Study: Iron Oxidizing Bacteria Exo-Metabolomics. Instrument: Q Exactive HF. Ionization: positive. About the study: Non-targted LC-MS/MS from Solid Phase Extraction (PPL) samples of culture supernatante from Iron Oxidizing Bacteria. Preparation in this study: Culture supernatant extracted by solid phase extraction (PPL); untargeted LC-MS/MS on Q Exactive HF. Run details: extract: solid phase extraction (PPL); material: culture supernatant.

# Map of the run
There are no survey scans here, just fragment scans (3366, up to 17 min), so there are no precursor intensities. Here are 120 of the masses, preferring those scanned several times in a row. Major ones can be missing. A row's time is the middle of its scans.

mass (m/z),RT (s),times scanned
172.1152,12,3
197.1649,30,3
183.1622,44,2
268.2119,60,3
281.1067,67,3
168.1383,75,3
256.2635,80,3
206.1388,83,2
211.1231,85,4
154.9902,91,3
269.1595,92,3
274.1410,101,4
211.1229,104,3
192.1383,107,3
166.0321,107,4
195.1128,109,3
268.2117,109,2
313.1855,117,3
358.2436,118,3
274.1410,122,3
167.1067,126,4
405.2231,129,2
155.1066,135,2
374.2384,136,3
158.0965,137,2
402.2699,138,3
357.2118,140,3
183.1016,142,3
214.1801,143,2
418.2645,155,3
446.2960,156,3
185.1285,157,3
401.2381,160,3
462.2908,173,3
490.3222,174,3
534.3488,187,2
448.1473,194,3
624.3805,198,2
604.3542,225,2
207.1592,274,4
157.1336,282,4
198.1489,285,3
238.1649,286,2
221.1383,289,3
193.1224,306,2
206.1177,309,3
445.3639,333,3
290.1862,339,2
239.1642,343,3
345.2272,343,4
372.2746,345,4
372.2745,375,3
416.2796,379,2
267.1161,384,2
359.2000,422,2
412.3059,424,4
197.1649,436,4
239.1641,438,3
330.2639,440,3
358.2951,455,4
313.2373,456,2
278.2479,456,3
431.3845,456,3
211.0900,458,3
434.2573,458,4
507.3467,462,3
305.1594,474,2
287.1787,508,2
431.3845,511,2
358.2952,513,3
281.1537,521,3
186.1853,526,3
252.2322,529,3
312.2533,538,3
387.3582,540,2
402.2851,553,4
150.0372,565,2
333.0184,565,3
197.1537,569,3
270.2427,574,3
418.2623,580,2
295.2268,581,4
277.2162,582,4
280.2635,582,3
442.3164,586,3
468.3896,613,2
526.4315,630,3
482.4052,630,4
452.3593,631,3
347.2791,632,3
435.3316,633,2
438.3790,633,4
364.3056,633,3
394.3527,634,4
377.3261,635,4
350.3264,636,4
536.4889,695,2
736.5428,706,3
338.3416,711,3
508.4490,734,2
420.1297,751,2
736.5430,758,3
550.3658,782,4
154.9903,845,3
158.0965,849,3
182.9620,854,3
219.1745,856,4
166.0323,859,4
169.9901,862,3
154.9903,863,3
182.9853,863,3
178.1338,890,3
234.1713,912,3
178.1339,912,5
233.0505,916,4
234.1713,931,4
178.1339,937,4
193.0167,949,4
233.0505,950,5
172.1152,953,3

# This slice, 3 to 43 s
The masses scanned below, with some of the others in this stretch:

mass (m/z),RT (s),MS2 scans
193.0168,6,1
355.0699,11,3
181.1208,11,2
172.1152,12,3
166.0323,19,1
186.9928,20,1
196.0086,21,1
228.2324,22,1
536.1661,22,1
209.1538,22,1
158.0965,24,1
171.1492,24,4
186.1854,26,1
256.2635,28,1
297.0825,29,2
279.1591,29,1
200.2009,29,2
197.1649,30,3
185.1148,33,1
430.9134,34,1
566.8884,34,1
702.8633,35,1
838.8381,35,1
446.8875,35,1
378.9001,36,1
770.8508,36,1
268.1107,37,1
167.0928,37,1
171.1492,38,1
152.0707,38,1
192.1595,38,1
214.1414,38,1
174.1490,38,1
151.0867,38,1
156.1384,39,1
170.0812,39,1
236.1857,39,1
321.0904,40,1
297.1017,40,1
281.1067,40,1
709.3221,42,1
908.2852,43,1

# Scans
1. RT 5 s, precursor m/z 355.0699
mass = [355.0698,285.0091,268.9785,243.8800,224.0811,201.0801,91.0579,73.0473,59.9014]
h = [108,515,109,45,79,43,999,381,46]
Likely siloxane background ion.

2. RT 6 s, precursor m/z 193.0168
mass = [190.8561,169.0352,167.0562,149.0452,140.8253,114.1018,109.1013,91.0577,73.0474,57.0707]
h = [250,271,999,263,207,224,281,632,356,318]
Likely siloxane background ion.

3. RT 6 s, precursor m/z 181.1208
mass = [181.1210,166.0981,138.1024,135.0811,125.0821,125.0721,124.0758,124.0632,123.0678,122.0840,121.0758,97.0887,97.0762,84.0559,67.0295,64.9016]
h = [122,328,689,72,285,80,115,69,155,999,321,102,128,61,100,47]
Small ions: 166.0981 C8H12N3O+, 135.0811 C9H11O+, 125.0821 C5H9N4+, 124.0758 C7H10NO+, 84.0559 C3H6N3+.

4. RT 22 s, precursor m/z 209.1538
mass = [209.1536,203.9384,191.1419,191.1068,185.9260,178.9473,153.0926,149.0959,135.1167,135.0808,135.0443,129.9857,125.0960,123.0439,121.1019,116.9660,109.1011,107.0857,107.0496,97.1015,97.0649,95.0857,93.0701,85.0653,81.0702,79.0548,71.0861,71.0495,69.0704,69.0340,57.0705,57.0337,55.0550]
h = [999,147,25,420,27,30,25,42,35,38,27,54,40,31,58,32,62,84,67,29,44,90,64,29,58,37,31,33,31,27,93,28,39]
The ion is C13H21O2+.

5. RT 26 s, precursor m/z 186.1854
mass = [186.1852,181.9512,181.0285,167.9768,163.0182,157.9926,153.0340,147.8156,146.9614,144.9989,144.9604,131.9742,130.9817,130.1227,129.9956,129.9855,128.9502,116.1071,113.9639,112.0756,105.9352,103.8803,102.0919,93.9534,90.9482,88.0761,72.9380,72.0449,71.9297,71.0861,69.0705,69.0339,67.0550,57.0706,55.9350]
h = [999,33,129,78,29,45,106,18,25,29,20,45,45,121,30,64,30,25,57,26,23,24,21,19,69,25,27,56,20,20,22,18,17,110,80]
Likely formula C11H23NO ([M+H]+, ion C11H24NO+).

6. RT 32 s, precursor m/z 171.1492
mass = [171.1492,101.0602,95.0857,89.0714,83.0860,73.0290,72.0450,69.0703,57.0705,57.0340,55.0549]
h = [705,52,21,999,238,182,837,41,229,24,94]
Likely formula C9H18N2O ([M+H]+, ion C9H19N2O+).
Candidates for C9H18N2O [M+H]+, with the chance of each:
  0.43 3-Cyclohexyl-1,1-dimethylurea, CN(C)C(=O)NC1CCCCC1
  0.57 not listed
Assigned peaks:
  m/z 171.1492 precursor
  m/z 89.0714 C3H9N2O+
  m/z 83.0860 C6H11+
  m/z 72.0450 C3H6NO+
  m/z 69.0703 C5H9+
  m/z 57.0705 C4H9+
  m/z 55.0549 C4H7+

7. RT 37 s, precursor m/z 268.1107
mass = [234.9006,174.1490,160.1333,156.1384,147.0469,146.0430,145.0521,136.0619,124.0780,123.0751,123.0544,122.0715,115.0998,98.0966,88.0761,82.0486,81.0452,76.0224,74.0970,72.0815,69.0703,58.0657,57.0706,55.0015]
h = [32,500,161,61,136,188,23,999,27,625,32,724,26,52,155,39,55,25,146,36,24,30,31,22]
Small ions: 156.1384 C9H18NO+, 122.0715 C6H8N3+, 98.0966 C6H12N+, 88.0761 C4H10NO+, 81.0452 C4H5N2+, 74.0970 C4H12N+.

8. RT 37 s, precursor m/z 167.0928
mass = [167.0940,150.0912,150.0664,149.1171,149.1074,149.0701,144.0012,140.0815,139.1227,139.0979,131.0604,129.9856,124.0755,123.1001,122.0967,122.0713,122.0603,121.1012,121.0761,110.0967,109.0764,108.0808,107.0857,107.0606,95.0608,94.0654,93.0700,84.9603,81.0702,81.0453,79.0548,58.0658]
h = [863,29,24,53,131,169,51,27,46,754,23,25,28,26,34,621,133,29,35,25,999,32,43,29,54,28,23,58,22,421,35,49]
Tentative composition C7H11N4O+.
Assigned peaks:
  m/z 167.0940 precursor
  m/z 139.0979 C6H11N4+
  m/z 122.0713 C6H8N3+
  m/z 109.0764 C6H9N2+
  m/z 95.0608 C5H7N2+
  m/z 81.0453 C4H5N2+
  m/z 58.0658 C3H8N+

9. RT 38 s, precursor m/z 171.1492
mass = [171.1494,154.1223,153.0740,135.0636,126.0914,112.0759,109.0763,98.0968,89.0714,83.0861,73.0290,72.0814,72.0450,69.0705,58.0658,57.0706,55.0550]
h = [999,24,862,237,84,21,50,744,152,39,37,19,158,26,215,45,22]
The ion is C9H19N2O+.
Candidates, with the chance of each:
  0.08 CC1(C)CC(=NO)CC(C)(C)N1 as [M+H]+
  0.07 6-amino-N-(3-hydroxypropyl)hexanamide, NCCCCCC(=O)NCCCO as [M+H-H2O]+
  0.05 6-amino-N-cyclopropylhexanamide, NCCCCCC(=O)NC1CC1 as [M+H]+
  0.80 not listed
Assigned peaks:
  m/z 171.1494 precursor
  m/z 126.0914 C7H12NO+
  m/z 109.0763 C6H9N2+
  m/z 98.0968 C6H12N+
  m/z 89.0714 C3H9N2O+
  m/z 83.0861 C6H11+
  m/z 72.0450 C3H6NO+
  m/z 58.0658 C3H8N+
  m/z 57.0706 C4H9+

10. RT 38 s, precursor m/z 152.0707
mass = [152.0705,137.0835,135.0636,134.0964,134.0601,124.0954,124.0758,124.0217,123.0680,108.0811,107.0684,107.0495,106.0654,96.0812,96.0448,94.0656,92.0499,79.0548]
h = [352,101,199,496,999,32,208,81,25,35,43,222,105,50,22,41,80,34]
The ion is C8H10NO2+. This ion alone may not settle the call.
Assigned peaks:
  m/z 152.0705 precursor
  m/z 134.0601 C8H8NO+
  m/z 124.0758 C7H10NO+
  m/z 107.0495 C7H7O+
  m/z 106.0654 C7H8N+
  m/z 96.0812 C6H10N+
  m/z 94.0656 C6H8N+
  m/z 92.0499 C6H6N+

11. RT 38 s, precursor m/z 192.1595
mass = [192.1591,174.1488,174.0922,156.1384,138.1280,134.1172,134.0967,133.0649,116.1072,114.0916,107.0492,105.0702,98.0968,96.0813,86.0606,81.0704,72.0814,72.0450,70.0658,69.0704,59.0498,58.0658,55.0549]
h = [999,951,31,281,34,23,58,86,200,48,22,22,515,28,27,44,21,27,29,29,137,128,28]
Neutral formula C9H21NO3 ([M+H]+); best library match Triisopropanolamine, SMILES C(C(C)O)N(CC(C)O)CC(C)O.
Assigned peaks:
  m/z 192.1591 precursor
  m/z 174.1488 C9H20NO2+
  m/z 156.1384 C9H18NO+
  m/z 138.1280 C9H16N+
  m/z 116.1072 C6H14NO+
  m/z 114.0916 C6H12NO+
  m/z 98.0968 C6H12N+
  m/z 96.0813 C6H10N+
  m/z 81.0704 C6H9+
  m/z 59.0498 C3H7O+

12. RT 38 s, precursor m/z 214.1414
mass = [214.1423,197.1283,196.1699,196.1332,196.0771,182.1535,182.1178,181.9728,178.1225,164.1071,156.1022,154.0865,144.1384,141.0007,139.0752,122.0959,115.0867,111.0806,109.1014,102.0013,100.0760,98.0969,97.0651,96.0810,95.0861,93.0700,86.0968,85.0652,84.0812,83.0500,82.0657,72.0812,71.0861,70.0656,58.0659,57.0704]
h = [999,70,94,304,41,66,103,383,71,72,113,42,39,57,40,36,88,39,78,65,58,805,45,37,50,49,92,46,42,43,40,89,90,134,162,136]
Elutes with scan 11, and together they fit one molecule, C9H21NO3, as [M+H]+ there and [M+Na]+ here. Likely Triisopropanolamine, CC(O)CN(CC(C)O)CC(C)O (C9H21NO3, [M+Na]+). Likely class: Organonitrogen compounds. This ion alone may not settle the call.
Assigned peaks:
  m/z 214.1423 precursor
  m/z 144.1384 C8H18NO+
  m/z 122.0959 C8H12N+
  m/z 111.0806 C7H11O+
  m/z 109.1014 C8H13+
  m/z 100.0760 C5H10NO+
  m/z 98.0969 C6H12N+
  m/z 97.0651 C6H9O+
  m/z 96.0810 C6H10N+
  m/z 95.0861 C7H11+
  m/z 93.0700 C7H9+
  m/z 86.0968 C5H12N+
  m/z 85.0652 C5H9O+
  m/z 84.0812 C5H10N+
  m/z 83.0500 C5H7O+
  m/z 82.0657 C5H8N+
  m/z 72.0812 C4H10N+
  m/z 71.0861 C5H11+
  m/z 70.0656 C4H8N+
  m/z 58.0659 C3H8N+
  m/z 57.0704 C4H9+

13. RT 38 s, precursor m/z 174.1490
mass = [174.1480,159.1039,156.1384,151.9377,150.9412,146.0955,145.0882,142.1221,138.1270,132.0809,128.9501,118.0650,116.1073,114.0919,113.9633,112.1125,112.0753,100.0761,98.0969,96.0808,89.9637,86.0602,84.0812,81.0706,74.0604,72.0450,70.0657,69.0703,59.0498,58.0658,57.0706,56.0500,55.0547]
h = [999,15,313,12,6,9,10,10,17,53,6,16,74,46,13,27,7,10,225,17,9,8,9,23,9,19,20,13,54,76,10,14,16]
Elutes with scan 11, and together they fit one molecule, C9H21NO3, as [M+H]+ there and [M+H-H2O]+ here. So this ion is probably C9H20NO2+.
Assigned peaks:
  m/z 174.1480 precursor
  m/z 156.1384 C9H18NO+
  m/z 116.1073 C6H14NO+
  m/z 114.0919 C6H12NO+
  m/z 112.1125 C7H14N+
  m/z 98.0969 C6H12N+
  m/z 96.0808 C6H10N+
  m/z 81.0706 C6H9+
  m/z 72.0450 C3H6NO+
  m/z 70.0657 C4H8N+
  m/z 69.0703 C5H9+
  m/z 59.0498 C3H7O+
  m/z 58.0658 C3H8N+
  m/z 56.0500 C3H6N+
  m/z 55.0547 C4H7+

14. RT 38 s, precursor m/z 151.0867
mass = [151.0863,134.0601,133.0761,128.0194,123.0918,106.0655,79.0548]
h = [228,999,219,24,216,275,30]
The ion is C8H11N2O+.
Assigned peaks:
  m/z 151.0863 precursor
  m/z 134.0601 C8H8NO+
  m/z 133.0761 C8H9N2+
  m/z 123.0918 C7H11N2+
  m/z 106.0655 C7H8N+

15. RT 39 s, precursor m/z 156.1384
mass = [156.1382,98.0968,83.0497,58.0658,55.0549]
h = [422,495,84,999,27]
Comes out with scan 11, and together they fit one molecule, C9H21NO3, as [M+H]+ there and [M+H-2H2O]+ here. The ion is then C9H18NO+.
Assigned peaks:
  m/z 156.1382 precursor
  m/z 98.0968 C6H12N+
  m/z 83.0497 C5H7O+
  m/z 58.0658 C3H8N+

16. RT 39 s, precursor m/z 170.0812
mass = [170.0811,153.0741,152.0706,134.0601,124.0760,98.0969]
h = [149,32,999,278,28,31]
Likely pyridoxine, Cc1ncc(CO)c(CO)c1O (C8H11NO3, [M+H]+). Likely class: Pyridines and derivatives.
Candidates for C8H11NO3 [M+H]+, with the chance of each:
  0.89 pyridoxine, Cc1ncc(CO)c(CO)c1O
  0.11 not listed
Assigned peaks:
  m/z 170.0811 precursor
  m/z 152.0706 C8H10NO2+
  m/z 134.0601 C8H8NO+

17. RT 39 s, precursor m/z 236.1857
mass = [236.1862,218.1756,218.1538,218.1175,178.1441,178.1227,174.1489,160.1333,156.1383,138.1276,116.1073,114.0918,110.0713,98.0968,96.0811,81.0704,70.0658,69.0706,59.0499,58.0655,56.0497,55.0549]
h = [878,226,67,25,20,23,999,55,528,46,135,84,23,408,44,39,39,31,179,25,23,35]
Likely formula C11H25NO4 ([M+H]+, ion C11H26NO4+).
Candidates for C11H25NO4 [M+H]+, with the chance of each:
  0.38 CC(O)CN(CC(C)O)CC(C)OCCO
  0.62 not listed
Assigned peaks:
  m/z 236.1862 precursor
  m/z 218.1756 C11H24NO3+
  m/z 174.1489 C9H20NO2+
  m/z 160.1333 C8H18NO2+
  m/z 156.1383 C9H18NO+
  m/z 138.1276 C9H16N+
  m/z 116.1073 C6H14NO+
  m/z 114.0918 C6H12NO+
  m/z 98.0968 C6H12N+
  m/z 96.0811 C6H10N+
  m/z 59.0499 C3H7O+

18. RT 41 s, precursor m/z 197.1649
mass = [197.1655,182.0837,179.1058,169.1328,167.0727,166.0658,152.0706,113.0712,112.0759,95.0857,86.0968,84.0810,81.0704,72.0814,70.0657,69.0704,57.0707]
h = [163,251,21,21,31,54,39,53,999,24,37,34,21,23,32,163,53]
The ion is C11H21N2O+.
Candidates for C11H20N2O [M+H]+, with the chance of each:
  0.21 di(piperidin-1-yl)methanone, O=C(N1CCCCC1)N1CCCCC1
  0.79 not listed
Assigned peaks:
  m/z 197.1655 precursor
  m/z 113.0712 C5H9N2O+
  m/z 112.0759 C6H10NO+
  m/z 69.0704 C5H9+
  m/z 57.0707 C4H9+

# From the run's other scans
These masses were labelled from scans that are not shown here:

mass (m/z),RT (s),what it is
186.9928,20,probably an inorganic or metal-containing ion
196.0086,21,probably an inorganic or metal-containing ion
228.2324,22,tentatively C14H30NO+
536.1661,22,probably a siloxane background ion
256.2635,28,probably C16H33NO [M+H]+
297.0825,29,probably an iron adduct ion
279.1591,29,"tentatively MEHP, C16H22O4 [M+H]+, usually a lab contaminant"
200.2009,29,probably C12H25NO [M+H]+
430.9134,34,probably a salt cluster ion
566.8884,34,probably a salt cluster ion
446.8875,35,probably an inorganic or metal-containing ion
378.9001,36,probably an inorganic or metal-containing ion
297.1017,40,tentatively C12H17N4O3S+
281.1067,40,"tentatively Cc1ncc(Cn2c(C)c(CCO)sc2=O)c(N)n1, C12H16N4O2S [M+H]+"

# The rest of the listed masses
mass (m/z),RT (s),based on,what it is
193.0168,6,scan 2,probably a siloxane background ion
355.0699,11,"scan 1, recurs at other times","probably a siloxane background ion (perhaps background, or a peak's tail)"
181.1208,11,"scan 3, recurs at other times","no label (perhaps background, or a peak's tail)"
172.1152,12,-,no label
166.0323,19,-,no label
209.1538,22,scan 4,probably C13H21O2+
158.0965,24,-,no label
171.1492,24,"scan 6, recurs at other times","probably C9H18N2O [M+H]+ (perhaps background, or a peak's tail)"
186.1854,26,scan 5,probably C11H23NO [M+H]+
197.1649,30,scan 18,C11H21N2O+
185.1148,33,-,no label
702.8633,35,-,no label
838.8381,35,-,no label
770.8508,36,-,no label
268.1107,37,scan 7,no label
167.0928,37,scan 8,tentatively C7H11N4O+
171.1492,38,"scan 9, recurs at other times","C9H19N2O+ (perhaps background, or a peak's tail)"
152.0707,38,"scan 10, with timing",probably [M+H-H2O]+ of the molecule that gives 170.0812 (likely pyridoxine)
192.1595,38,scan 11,"putatively Triisopropanolamine, C9H21NO3 [M+H]+, usually a lab contaminant"
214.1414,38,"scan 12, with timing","probably [M+Na]+ of the molecule that gives 192.1595 (putatively Triisopropanolamine), usually a lab contaminant"
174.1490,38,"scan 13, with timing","probably [M+H-H2O]+ of the molecule that gives 192.1595 (putatively Triisopropanolamine), usually a lab contaminant"
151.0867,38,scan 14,C8H11N2O+
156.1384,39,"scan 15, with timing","probably [M+H-2H2O]+ of the molecule that gives 192.1595 (putatively Triisopropanolamine), usually a lab contaminant"
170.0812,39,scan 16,"likely pyridoxine, C8H11NO3 [M+H]+"
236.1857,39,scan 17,probably C11H25NO4 [M+H]+
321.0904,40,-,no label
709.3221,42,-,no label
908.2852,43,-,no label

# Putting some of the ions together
- At 38 s, 4 masses probably come from one molecule, putatively Triisopropanolamine (C9H21NO3), usually a lab contaminant: 192.1595 [M+H]+, 214.1414 [M+Na]+, 174.1490 [M+H-H2O]+ and 156.1384 [M+H-2H2O]+.
- At 39 s, 2 masses probably come from one molecule, likely pyridoxine (C8H11NO3): 170.0812 [M+H]+ and 152.0707 [M+H-H2O]+.